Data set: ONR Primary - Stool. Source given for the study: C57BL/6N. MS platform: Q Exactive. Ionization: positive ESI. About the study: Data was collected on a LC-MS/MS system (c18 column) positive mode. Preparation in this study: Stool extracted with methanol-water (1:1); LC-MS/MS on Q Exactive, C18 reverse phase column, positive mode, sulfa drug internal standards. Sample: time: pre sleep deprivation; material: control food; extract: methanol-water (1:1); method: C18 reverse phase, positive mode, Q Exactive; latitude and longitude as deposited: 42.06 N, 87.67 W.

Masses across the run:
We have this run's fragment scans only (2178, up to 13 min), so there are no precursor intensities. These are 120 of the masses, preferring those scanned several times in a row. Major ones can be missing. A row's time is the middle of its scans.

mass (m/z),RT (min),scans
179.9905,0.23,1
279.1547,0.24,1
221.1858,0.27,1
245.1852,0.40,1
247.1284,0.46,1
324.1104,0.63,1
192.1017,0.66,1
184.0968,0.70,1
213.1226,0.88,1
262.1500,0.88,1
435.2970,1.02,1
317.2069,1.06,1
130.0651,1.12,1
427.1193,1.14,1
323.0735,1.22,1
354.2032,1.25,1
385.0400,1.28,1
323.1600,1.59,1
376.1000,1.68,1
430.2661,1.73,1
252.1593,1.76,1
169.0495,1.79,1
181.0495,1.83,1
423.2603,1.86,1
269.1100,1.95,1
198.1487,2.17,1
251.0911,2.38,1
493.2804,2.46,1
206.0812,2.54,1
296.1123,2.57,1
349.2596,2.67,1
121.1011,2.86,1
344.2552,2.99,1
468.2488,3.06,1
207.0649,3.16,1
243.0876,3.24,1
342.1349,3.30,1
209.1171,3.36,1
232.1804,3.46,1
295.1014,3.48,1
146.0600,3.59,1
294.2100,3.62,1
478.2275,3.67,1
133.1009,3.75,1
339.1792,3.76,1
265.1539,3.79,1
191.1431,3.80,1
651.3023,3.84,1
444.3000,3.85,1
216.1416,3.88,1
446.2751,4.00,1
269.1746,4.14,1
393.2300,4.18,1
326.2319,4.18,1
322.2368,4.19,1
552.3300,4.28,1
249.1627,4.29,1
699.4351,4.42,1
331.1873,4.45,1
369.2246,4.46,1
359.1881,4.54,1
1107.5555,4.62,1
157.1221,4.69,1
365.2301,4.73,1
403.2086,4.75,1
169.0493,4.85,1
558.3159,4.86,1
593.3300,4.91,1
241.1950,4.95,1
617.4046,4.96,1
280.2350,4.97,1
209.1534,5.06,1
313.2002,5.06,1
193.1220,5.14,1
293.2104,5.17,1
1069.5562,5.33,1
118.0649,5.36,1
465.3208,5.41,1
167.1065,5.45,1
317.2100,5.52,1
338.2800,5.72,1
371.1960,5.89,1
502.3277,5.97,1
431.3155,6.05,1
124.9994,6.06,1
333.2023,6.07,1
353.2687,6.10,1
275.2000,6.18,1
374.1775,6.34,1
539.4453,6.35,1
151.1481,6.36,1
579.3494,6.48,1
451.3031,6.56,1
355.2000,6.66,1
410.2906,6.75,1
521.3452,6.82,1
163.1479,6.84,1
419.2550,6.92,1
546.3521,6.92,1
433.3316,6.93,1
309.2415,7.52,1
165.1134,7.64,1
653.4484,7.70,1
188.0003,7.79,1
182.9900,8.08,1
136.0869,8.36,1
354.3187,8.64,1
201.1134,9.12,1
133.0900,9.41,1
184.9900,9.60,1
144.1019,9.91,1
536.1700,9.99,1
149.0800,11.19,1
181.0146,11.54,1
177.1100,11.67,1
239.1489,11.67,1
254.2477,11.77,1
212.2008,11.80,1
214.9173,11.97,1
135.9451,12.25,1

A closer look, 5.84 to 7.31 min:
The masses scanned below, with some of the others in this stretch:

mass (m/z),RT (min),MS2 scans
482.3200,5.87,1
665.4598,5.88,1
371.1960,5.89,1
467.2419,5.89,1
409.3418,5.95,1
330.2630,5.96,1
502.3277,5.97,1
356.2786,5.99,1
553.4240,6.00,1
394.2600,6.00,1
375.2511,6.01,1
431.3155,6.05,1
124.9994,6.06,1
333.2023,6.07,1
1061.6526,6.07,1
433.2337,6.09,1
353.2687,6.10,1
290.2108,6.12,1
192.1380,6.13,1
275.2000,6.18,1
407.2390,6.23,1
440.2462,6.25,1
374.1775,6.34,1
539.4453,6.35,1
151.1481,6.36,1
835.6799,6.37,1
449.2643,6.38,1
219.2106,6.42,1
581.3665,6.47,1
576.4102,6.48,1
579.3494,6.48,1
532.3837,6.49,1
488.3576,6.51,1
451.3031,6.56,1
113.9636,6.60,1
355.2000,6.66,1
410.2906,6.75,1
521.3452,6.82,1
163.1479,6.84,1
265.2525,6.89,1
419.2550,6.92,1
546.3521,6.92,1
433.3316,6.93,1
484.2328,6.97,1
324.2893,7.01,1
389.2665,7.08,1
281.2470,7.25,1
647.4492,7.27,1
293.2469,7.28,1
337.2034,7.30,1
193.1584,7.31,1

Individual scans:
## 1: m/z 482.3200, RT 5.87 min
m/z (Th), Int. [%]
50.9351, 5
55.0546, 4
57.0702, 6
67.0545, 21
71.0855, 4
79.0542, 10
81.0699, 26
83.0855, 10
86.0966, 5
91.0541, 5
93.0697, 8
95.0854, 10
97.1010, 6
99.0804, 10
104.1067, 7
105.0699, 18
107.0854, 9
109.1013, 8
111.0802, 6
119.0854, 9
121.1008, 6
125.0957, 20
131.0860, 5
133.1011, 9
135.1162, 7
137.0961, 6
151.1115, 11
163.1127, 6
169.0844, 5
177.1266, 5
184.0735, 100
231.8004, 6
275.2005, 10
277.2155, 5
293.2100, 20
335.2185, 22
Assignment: Small ions: 151.1115 C10H15O+, 137.0961 C9H13O+, 135.1162 C10H15+, 133.1011 C10H13+, 125.0957 C8H13O+, 121.1008 C9H13+, 119.0854 C9H11+, 111.0802 C7H11O+, 109.1013 C8H13+, 107.0854 C8H11+, 105.0699 C8H9+, 104.1067 C5H14NO+, 99.0804 C6H11O+, 97.1010 C7H13+, 95.0854 C7H11+, 93.0697 C7H9+, 83.0855 C6H11+, 81.0699 C6H9+, 79.0542 C6H7+, 67.0545 C5H7+, 57.0702 C4H9+. No formula scored well. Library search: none.

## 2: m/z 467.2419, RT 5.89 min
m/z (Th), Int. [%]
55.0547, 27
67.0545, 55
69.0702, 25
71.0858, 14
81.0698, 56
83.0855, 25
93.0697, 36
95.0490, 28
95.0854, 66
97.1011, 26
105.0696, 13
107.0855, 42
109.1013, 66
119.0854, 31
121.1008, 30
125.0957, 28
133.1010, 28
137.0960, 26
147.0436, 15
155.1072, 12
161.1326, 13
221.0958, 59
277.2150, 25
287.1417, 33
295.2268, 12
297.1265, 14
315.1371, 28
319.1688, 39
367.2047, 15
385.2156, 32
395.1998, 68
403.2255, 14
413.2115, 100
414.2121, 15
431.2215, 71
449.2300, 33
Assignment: Ion formula probably C28H35O6+.
Peaks:
  55.0547 C4H7+
  67.0545 C5H7+
  69.0702 C5H9+
  71.0858 C5H11+
  81.0698 C6H9+
  83.0855 C6H11+
  93.0697 C7H9+
  95.0490 C6H7O+
  95.0854 C7H11+
  97.1011 C7H13+
  105.0696 C8H9+
  107.0855 C8H11+
  109.1013 C8H13+
  119.0854 C9H11+
  121.1008 C9H13+
  125.0957 C8H13O+
  133.1010 C10H13+
  137.0960 C9H13O+
  147.0436 C9H7O2+
  155.1072 C9H15O2+
  161.1326 C12H17+
  221.0958 C16H13O+
  277.2150 C18H29O2+ loss of C10H6O4
  319.1688 C22H23O2+ loss of C6H12O4
  367.2047 C27H27O+
  385.2156 C27H29O2+
  395.1998 C28H27O2+
  403.2255 C27H31O3+ loss of CH2O2 + H2O
  413.2115 C28H29O3+ loss of 3 H2O
  431.2215 C28H31O4+ loss of 2 H2O

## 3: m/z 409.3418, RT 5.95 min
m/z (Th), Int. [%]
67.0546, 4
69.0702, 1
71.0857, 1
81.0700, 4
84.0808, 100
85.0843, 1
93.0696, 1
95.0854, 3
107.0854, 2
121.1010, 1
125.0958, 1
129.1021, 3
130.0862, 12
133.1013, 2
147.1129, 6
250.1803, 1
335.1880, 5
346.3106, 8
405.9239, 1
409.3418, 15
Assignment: Ion C24H45N2O3+, likely [M+H]+ of C24H44N2O3; structure open. Likely class: Carboxylic acids and derivatives.
Peaks:
  84.0808 C5H10N+
  130.0862 C6H12NO2+
  147.1129 C6H15N2O2+
  346.3106 C23H40NO+ loss of CH5NO2
  409.3418 C24H45N2O3+ precursor

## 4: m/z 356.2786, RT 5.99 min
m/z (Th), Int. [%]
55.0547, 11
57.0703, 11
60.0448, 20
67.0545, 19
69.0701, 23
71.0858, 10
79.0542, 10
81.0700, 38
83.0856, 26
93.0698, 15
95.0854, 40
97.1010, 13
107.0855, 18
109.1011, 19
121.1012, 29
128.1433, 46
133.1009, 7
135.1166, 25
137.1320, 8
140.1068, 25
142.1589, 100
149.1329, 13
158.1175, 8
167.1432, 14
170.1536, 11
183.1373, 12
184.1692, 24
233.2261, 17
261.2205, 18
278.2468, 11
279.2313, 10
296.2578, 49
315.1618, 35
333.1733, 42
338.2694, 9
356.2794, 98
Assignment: Ion C20H38NO4+, likely [M+H]+ of C20H37NO4; structure open.
Peaks:
  55.0547 C4H7+
  57.0703 C4H9+
  60.0448 C2H6NO+
  67.0545 C5H7+
  69.0701 C5H9+
  71.0858 C5H11+
  79.0542 C6H7+
  81.0700 C6H9+
  83.0856 C6H11+
  93.0698 C7H9+
  95.0854 C7H11+
  97.1010 C7H13+
  107.0855 C8H11+
  109.1011 C8H13+
  121.1012 C9H13+
  128.1433 C8H18N+
  133.1009 C10H13+
  135.1166 C10H15+
  137.1320 C10H17+
  140.1068 C8H14NO+
  142.1589 C9H20N+
  149.1329 C11H17+
  158.1175 C8H16NO2+ loss of C12H22O2
  167.1432 C11H19O+ loss of C9H19NO3
  170.1536 C10H20NO+ loss of C10H18O3
  183.1373 C11H19O2+ loss of C9H19NO2
  184.1692 C11H22NO+ loss of C9H16O3
  233.2261 C17H29+ loss of C3H9NO4
  261.2205 C18H29O+
  278.2468 C18H32NO+ loss of C2H6O3
  279.2313 C18H31O2+ loss of C2H7NO2
  296.2578 C18H34NO2+ loss of C2H4O2
  338.2694 C20H36NO3+ loss of H2O
  356.2794 C20H38NO4+ precursor

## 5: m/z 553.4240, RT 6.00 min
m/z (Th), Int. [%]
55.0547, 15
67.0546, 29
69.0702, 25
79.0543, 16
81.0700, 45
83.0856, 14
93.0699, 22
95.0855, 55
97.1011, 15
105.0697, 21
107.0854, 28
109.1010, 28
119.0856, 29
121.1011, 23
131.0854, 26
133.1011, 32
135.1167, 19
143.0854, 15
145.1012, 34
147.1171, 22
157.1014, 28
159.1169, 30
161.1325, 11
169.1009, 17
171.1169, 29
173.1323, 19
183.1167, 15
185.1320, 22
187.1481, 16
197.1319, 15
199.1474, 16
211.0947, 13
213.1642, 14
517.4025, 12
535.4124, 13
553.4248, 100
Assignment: Ion formula probably C36H57O4+.
Peaks:
  55.0547 C4H7+
  67.0546 C5H7+
  69.0702 C5H9+
  79.0543 C6H7+
  81.0700 C6H9+
  83.0856 C6H11+
  93.0699 C7H9+
  95.0855 C7H11+
  97.1011 C7H13+
  105.0697 C8H9+
  107.0854 C8H11+
  109.1010 C8H13+
  119.0856 C9H11+
  121.1011 C9H13+
  131.0854 C10H11+
  133.1011 C10H13+
  135.1167 C10H15+
  143.0854 C11H11+
  145.1012 C11H13+
  147.1171 C11H15+
  157.1014 C12H13+
  159.1169 C12H15+
  161.1325 C12H17+
  169.1009 C13H13+
  171.1169 C13H15+
  173.1323 C13H17+
  183.1167 C14H15+
  185.1320 C14H17+
  187.1481 C14H19+
  197.1319 C15H17+
  199.1474 C15H19+
  213.1642 C16H21+
  517.4025 C36H53O2+ loss of 2 H2O
  535.4124 C36H55O3+ loss of H2O
  553.4248 C36H57O4+ precursor

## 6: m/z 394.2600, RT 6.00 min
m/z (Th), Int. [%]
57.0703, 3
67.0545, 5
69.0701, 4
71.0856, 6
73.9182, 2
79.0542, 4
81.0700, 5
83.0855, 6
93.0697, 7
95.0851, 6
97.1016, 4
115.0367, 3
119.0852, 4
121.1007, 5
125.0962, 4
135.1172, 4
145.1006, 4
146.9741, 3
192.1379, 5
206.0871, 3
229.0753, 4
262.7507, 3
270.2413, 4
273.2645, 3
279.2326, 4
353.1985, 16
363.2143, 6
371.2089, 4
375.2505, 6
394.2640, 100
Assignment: Small ions: 145.1006 C11H13+, 135.1172 C10H15+, 125.0962 C8H13O+, 121.1007 C9H13+, 119.0852 C9H11+, 97.1016 C7H13+, 95.0851 C7H11+, 93.0697 C7H9+, 83.0855 C6H11+, 81.0700 C6H9+, 79.0542 C6H7+, 71.0856 C5H11+, 69.0701 C5H9+, 67.0545 C5H7+, 57.0703 C4H9+. No formula scored well. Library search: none.

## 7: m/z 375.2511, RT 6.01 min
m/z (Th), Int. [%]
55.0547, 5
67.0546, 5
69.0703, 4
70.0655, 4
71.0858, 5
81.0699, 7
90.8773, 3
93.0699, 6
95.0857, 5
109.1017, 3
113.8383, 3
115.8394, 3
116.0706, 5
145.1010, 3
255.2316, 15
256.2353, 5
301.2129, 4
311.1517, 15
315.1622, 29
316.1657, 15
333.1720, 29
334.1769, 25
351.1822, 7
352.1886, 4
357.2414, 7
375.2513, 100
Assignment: Mass differences fit H2O to 357.2414. Small ions: 145.1010 C11H13+, 116.0706 C5H10NO2+, 109.1017 C8H13+, 95.0857 C7H11+, 93.0699 C7H9+, 81.0699 C6H9+, 71.0858 C5H11+, 70.0655 C4H8N+, 69.0703 C5H9+, 67.0546 C5H7+, 55.0547 C4H7+. No formula scored well. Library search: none.

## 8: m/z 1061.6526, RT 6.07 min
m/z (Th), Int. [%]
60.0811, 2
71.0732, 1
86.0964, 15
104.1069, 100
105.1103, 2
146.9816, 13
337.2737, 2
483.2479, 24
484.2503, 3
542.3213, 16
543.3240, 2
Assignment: Composition C52H100N2NaO14P2+; not identified further. Likely class: Glycerophospholipids.
Peaks:
  86.0964 C5H12N+
  104.1069 C5H14NO+
  146.9816 C2H5NaO4P+

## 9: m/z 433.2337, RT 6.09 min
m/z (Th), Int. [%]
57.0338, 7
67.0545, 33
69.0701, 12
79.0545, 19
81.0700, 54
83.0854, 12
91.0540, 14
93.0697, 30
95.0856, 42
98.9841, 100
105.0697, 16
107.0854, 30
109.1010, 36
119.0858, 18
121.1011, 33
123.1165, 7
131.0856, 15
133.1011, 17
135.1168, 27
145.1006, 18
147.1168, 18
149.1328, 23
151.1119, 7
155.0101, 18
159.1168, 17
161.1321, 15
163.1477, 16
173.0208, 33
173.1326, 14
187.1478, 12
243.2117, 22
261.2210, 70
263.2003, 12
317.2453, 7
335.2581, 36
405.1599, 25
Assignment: Ion C21H38O7P+, likely [M+H]+ of C21H37O7P; structure open. Likely class: Glycerophospholipids.
Peaks:
  57.0338 C3H5O+
  67.0545 C5H7+
  69.0701 C5H9+
  79.0545 C6H7+
  81.0700 C6H9+
  83.0854 C6H11+
  91.0540 C7H7+
  93.0697 C7H9+
  95.0856 C7H11+
  98.9841 H4O4P+
  105.0697 C8H9+
  107.0854 C8H11+
  109.1010 C8H13+
  119.0858 C9H11+
  121.1011 C9H13+
  123.1165 C9H15+
  131.0856 C10H11+
  133.1011 C10H13+
  135.1168 C10H15+
  145.1006 C11H13+
  147.1168 C11H15+
  149.1328 C11H17+
  151.1119 C10H15O+
  155.0101 C3H8O5P+
  159.1168 C12H15+
  161.1321 C12H17+
  163.1477 C12H19+
  173.0208 C3H10O6P+
  173.1326 C13H17+
  187.1478 C14H19+
  261.2210 C18H29O+ loss of C3H9O6P
  263.2003 C17H27O2+ loss of C4H11O5P
  335.2581 C21H35O3+ loss of H3PO4

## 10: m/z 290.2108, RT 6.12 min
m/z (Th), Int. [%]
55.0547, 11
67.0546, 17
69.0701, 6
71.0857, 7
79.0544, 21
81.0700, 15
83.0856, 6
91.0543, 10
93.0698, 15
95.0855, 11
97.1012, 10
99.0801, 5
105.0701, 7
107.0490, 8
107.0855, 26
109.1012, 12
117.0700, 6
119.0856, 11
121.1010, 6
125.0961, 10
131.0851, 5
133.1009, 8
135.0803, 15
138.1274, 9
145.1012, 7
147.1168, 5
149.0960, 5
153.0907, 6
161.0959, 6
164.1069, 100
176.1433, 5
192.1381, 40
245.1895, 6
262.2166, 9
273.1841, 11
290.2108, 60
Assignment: Composition C18H28NO2+; not identified further.
Peaks:
  55.0547 C4H7+
  67.0546 C5H7+
  69.0701 C5H9+
  71.0857 C5H11+
  79.0544 C6H7+
  81.0700 C6H9+
  83.0856 C6H11+
  91.0543 C7H7+ loss of C11H21NO2
  93.0698 C7H9+ loss of C11H19NO2
  95.0855 C7H11+ loss of C11H17NO2
  97.1012 C7H13+ loss of C11H15NO2
  99.0801 C6H11O+ loss of C12H17NO
  105.0701 C8H9+ loss of C10H19NO2
  107.0490 C7H7O+ loss of C11H21NO
  107.0855 C8H11+ loss of C10H17NO2
  109.1012 C8H13+ loss of C10H15NO2
  117.0700 C9H9+ loss of C9H19NO2
  119.0856 C9H11+ loss of C9H17NO2
  121.1010 C9H13+ loss of C9H15NO2
  125.0961 C8H13O+ loss of C10H15NO
  131.0851 C10H11+ loss of C8H17NO2
  133.1009 C10H13+ loss of C8H15NO2
  135.0803 C9H11O+ loss of C9H17NO
  138.1274 C9H16N+ loss of C9H12O2
  145.1012 C11H13+ loss of C7H15NO2
  147.1168 C11H15+ loss of C7H13NO2
  149.0960 C10H13O+ loss of C8H15NO
  153.0907 C9H13O2+ loss of C9H15N
  161.0959 C11H13O+ loss of C7H15NO
  164.1069 C10H14NO+ loss of C8H14O
  176.1433 C12H18N+ loss of C6H10O2
  192.1381 C12H18NO+ loss of C6H10O
  245.1895 C17H25O+ loss of CH3NO
  262.2166 C17H28NO+ loss of CO
  273.1841 C18H25O2+ loss of NH3
  290.2108 C18H28NO2+ precursor

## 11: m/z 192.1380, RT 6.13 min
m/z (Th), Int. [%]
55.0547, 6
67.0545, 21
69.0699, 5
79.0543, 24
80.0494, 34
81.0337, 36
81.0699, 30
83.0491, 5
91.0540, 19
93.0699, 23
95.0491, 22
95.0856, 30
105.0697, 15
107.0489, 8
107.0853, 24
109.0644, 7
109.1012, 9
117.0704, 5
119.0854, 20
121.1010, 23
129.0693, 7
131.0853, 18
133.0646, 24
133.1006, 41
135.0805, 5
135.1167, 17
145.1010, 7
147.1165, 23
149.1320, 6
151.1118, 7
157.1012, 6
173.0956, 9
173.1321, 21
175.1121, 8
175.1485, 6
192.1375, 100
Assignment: Composition C12H18NO+; not identified further.
Peaks:
  55.0547 C4H7+ loss of C8H11NO
  67.0545 C5H7+ loss of C7H11NO
  69.0699 C5H9+ loss of C7H9NO
  79.0543 C6H7+ loss of C6H11NO
  80.0494 C5H6N+ loss of C7H12O
  81.0337 C5H5O+ loss of C7H13N
  81.0699 C6H9+ loss of C6H9NO
  83.0491 C5H7O+ loss of C7H11N
  91.0540 C7H7+ loss of C5H11NO
  93.0699 C7H9+ loss of C5H9NO
  95.0491 C6H7O+ loss of C6H11N
  95.0856 C7H11+ loss of C5H7NO
  105.0697 C8H9+ loss of C4H9NO
  107.0489 C7H7O+ loss of C5H11N
  107.0853 C8H11+ loss of C4H7NO
  109.0644 C7H9O+ loss of C5H9N
  109.1012 C8H13+ loss of C4H5NO
  117.0704 C9H9+ loss of C3H9NO
  119.0854 C9H11+ loss of C3H7NO
  121.1010 C9H13+ loss of C3H5NO
  129.0693 C10H9+
  131.0853 C10H11+ loss of C2H7NO
  133.0646 C9H9O+ loss of C3H9N
  133.1006 C10H13+ loss of C2H5NO
  135.0805 C9H11O+ loss of C3H7N
  135.1167 C10H15+ loss of C2H3NO
  145.1010 C11H13+ loss of CH5NO
  147.1165 C11H15+ loss of CH3NO
  149.1320 C11H17+ loss of HNCO
  151.1118 C10H15O+ loss of C2H3N
  157.1012 C12H13+ loss of H2O + NH3
  175.1121 C12H15O+ loss of NH3
  192.1375 C12H18NO+ precursor

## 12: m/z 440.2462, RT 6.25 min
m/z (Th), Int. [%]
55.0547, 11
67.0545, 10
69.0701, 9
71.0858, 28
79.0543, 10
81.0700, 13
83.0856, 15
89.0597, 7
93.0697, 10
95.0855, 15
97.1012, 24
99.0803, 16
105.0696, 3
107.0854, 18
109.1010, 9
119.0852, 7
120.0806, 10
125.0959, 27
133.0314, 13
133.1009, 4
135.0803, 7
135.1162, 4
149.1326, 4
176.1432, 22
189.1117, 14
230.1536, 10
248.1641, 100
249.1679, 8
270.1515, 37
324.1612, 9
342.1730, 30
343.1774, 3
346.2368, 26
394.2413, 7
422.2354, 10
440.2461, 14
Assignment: Composition C23H38NO5S+; not identified further.
Peaks:
  55.0547 C4H7+
  67.0545 C5H7+
  69.0701 C5H9+
  71.0858 C5H11+
  79.0543 C6H7+
  81.0700 C6H9+
  83.0856 C6H11+
  93.0697 C7H9+
  95.0855 C7H11+
  97.1012 C7H13+
  99.0803 C6H11O+
  107.0854 C8H11+
  109.1010 C8H13+
  119.0852 C9H11+
  120.0806 C8H10N+
  125.0959 C8H13O+
  133.0314 C5H9O2S+
  135.0803 C9H11O+
  176.1432 C12H18N+
  189.1117 C9H17O4+
  230.1536 C15H20NO+
  248.1641 C15H22NO2+ loss of C8H16O3S
  270.1515 C14H24NO2S+ loss of C9H14O3
  342.1730 C17H28NO4S+ loss of C6H10O
  346.2368 C21H32NO3+ loss of C2H6O2S
  394.2413 C22H36NO3S+ loss of CH2O2
  422.2354 C23H36NO4S+ loss of H2O
  440.2461 C23H38NO5S+ precursor

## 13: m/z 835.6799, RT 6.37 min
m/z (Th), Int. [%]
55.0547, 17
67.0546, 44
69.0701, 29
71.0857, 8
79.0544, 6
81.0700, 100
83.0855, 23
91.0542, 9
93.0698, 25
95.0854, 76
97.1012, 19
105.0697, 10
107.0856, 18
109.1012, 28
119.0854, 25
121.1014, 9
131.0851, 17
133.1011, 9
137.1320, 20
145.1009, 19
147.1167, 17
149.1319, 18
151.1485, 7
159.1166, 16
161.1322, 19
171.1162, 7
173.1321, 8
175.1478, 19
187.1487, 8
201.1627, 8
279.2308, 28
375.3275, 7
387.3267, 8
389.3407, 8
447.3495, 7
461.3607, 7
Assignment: Small ions: 173.1321 C13H17+, 171.1162 C13H15+, 161.1322 C12H17+, 159.1166 C12H15+, 151.1485 C11H19+, 149.1319 C11H17+, 147.1167 C11H15+, 145.1009 C11H13+, 137.1320 C10H17+, 133.1011 C10H13+, 131.0851 C10H11+, 121.1014 C9H13+, 119.0854 C9H11+, 109.1012 C8H13+, 107.0856 C8H11+, 105.0697 C8H9+, 97.1012 C7H13+, 95.0854 C7H11+, 93.0698 C7H9+, 91.0542 C7H7+, 83.0855 C6H11+, 81.0700 C6H9+, 79.0544 C6H7+, 71.0857 C5H11+, 69.0701 C5H9+, 67.0546 C5H7+, 55.0547 C4H7+. No formula scored well. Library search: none.

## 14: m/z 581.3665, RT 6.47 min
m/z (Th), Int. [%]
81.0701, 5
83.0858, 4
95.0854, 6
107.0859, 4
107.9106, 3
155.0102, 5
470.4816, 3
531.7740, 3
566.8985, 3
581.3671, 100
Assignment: Ion C30H54NaO9+, likely [M+Na]+ of C30H54O9; structure open. Another ion of the same compound would help confirm this.
Peaks:
  81.0701 C6H9+
  83.0858 C6H11+
  95.0854 C7H11+
  107.0859 C8H11+
  581.3671 C30H54NaO9+ precursor

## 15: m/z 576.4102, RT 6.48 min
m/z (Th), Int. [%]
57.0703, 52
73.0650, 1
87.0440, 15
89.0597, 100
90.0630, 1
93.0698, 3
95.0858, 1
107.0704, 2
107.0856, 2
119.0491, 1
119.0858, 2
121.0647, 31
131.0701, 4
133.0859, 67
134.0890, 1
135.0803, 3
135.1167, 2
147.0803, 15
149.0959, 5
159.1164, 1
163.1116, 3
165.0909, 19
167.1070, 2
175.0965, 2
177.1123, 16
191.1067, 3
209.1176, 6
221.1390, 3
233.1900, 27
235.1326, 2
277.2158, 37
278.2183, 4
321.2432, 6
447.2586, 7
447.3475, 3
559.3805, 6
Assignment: Elutes with scan 14, and the two masses fit one molecule, C30H54O9, as [M+Na]+ there and [M+NH4]+ here. [M+NH4]+ of C30H54O9; best candidate, uncertain: Anapoe-X-114, CC(C)(C)CC(C)(C)c1ccc(OCCOCCOCCOCCOCCOCCOCCOCCO)cc1.
Candidates for C30H54O9 [M+NH4]+, with the chance of each:
  54% Anapoe-X-114, CC(C)(C)CC(C)(C)c1ccc(OCCOCCOCCOCCOCCOCCOCCOCCO)cc1
  11% CCCCCCCCc1ccc(OCCOCCOCCOCCOCCOCCOCCOCCO)cc1
  35% something else
Peaks:
  57.0703 C4H9+
  87.0440 C4H7O2+
  89.0597 C4H9O2+
  121.0647 C8H9O+
  131.0701 C6H11O3+
  133.0859 C6H13O3+
  147.0803 C10H11O+
  149.0959 C10H13O+
  165.0909 C10H13O2+
  177.1123 C8H17O4+
  209.1176 C12H17O3+
  233.1900 C16H25O+
  277.2158 C18H29O2+
  447.2586 C22H39O9+ loss of C8H19N

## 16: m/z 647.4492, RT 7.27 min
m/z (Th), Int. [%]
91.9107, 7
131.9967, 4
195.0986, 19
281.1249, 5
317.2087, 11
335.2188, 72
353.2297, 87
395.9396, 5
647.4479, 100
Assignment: Ion formula probably C36H64NaO8+. This scan alone may not settle the call.
Peaks:
  195.0986 C9H16NaO3+
  317.2087 C18H30NaO3+
  335.2188 C18H32NaO4+
  353.2297 C18H34NaO5+
  647.4479 C36H64NaO8+ precursor

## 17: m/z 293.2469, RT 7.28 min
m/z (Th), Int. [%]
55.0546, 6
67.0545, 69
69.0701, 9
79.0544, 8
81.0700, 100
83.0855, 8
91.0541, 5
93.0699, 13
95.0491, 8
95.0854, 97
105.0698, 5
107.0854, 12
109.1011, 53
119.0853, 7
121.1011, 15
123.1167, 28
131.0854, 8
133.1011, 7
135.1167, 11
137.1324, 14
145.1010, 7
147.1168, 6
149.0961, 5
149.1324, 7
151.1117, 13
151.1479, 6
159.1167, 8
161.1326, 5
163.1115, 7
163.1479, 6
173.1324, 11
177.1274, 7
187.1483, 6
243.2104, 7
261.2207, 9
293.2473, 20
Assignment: Tentatively the lipid FA 18:3 methyl ester (C19H32O2, [M+H]+).
Peaks:
  55.0546 C4H7+
  67.0545 C5H7+
  69.0701 C5H9+
  79.0544 C6H7+
  81.0700 C6H9+
  83.0855 C6H11+
  91.0541 C7H7+
  93.0699 C7H9+
  95.0491 C6H7O+ loss of C13H26O
  95.0854 C7H11+ loss of C12H22O2
  105.0698 C8H9+ loss of C11H24O2
  107.0854 C8H11+ loss of C11H22O2
  109.1011 C8H13+ loss of C11H20O2
  119.0853 C9H11+ loss of C10H22O2
  121.1011 C9H13+ loss of C10H20O2
  123.1167 C9H15+ loss of C10H18O2
  131.0854 C10H11+
  133.1011 C10H13+ loss of C9H20O2
  135.1167 C10H15+ loss of C9H18O2
  137.1324 C10H17+ loss of C9H16O2
  145.1010 C11H13+
  147.1168 C11H15+ loss of C8H18O2
  149.0961 C10H13O+ loss of C9H20O
  149.1324 C11H17+ loss of C8H16O2
  151.1117 C10H15O+ loss of C9H18O
  151.1479 C11H19+ loss of C8H14O2
  159.1167 C12H15+
  161.1326 C12H17+ loss of C7H16O2
  163.1115 C11H15O+ loss of C8H18O
  163.1479 C12H19+ loss of C7H14O2
  177.1274 C12H17O+ loss of C7H16O
  243.2104 C18H27+
  261.2207 C18H29O+ loss of CH4O
  293.2473 C19H33O2+ precursor

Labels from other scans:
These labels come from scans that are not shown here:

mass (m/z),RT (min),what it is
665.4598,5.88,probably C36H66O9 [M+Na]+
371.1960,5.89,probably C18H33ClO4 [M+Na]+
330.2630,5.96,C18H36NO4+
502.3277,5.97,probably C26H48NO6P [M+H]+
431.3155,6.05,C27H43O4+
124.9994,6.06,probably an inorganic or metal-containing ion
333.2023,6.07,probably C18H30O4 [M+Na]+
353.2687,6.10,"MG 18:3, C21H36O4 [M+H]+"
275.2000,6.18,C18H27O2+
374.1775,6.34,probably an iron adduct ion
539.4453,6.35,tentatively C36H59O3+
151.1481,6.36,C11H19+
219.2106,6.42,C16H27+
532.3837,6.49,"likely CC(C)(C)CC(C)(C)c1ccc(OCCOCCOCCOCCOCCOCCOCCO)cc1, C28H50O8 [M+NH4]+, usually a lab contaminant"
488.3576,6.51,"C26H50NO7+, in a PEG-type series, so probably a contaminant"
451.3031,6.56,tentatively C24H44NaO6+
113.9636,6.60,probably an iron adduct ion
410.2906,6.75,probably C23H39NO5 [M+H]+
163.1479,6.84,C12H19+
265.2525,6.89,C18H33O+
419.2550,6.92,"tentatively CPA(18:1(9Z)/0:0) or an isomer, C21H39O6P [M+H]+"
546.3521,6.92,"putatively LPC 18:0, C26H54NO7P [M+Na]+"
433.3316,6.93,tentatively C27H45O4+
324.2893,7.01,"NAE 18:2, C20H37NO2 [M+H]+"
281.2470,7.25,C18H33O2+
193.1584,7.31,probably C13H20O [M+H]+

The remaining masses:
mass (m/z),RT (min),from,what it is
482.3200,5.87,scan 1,unknown
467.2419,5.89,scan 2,tentatively C28H35O6+
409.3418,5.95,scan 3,probably C24H44N2O3 [M+H]+
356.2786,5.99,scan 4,probably C20H37NO4 [M+H]+
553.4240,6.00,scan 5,tentatively C36H57O4+
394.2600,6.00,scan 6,unknown
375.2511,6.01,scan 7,unknown
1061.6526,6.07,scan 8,C52H100N2NaO14P2+
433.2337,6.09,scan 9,probably C21H37O7P [M+H]+
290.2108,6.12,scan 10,C18H28NO2+
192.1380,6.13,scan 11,C12H18NO+
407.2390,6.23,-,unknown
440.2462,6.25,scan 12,C23H38NO5S+
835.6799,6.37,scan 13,unknown
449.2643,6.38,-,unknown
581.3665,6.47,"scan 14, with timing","probably [M+Na]+ of the molecule that gives 576.4102 (tentatively Anapoe-X-114), usually a lab contaminant"
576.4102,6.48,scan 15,"tentatively Anapoe-X-114, C30H54O9 [M+NH4]+, usually a lab contaminant"
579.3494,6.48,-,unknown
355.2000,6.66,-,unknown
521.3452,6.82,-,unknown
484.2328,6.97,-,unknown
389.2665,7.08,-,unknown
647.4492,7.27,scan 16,tentatively C36H64NaO8+
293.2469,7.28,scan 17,"tentatively FA 18:3 methyl ester, C19H32O2 [M+H]+"
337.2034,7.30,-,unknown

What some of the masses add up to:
- At 6.48 min, 2 masses probably come from one molecule, tentatively Anapoe-X-114 (C30H54O9), usually a lab contaminant: 576.4102 [M+NH4]+ and 581.3665 [M+Na]+.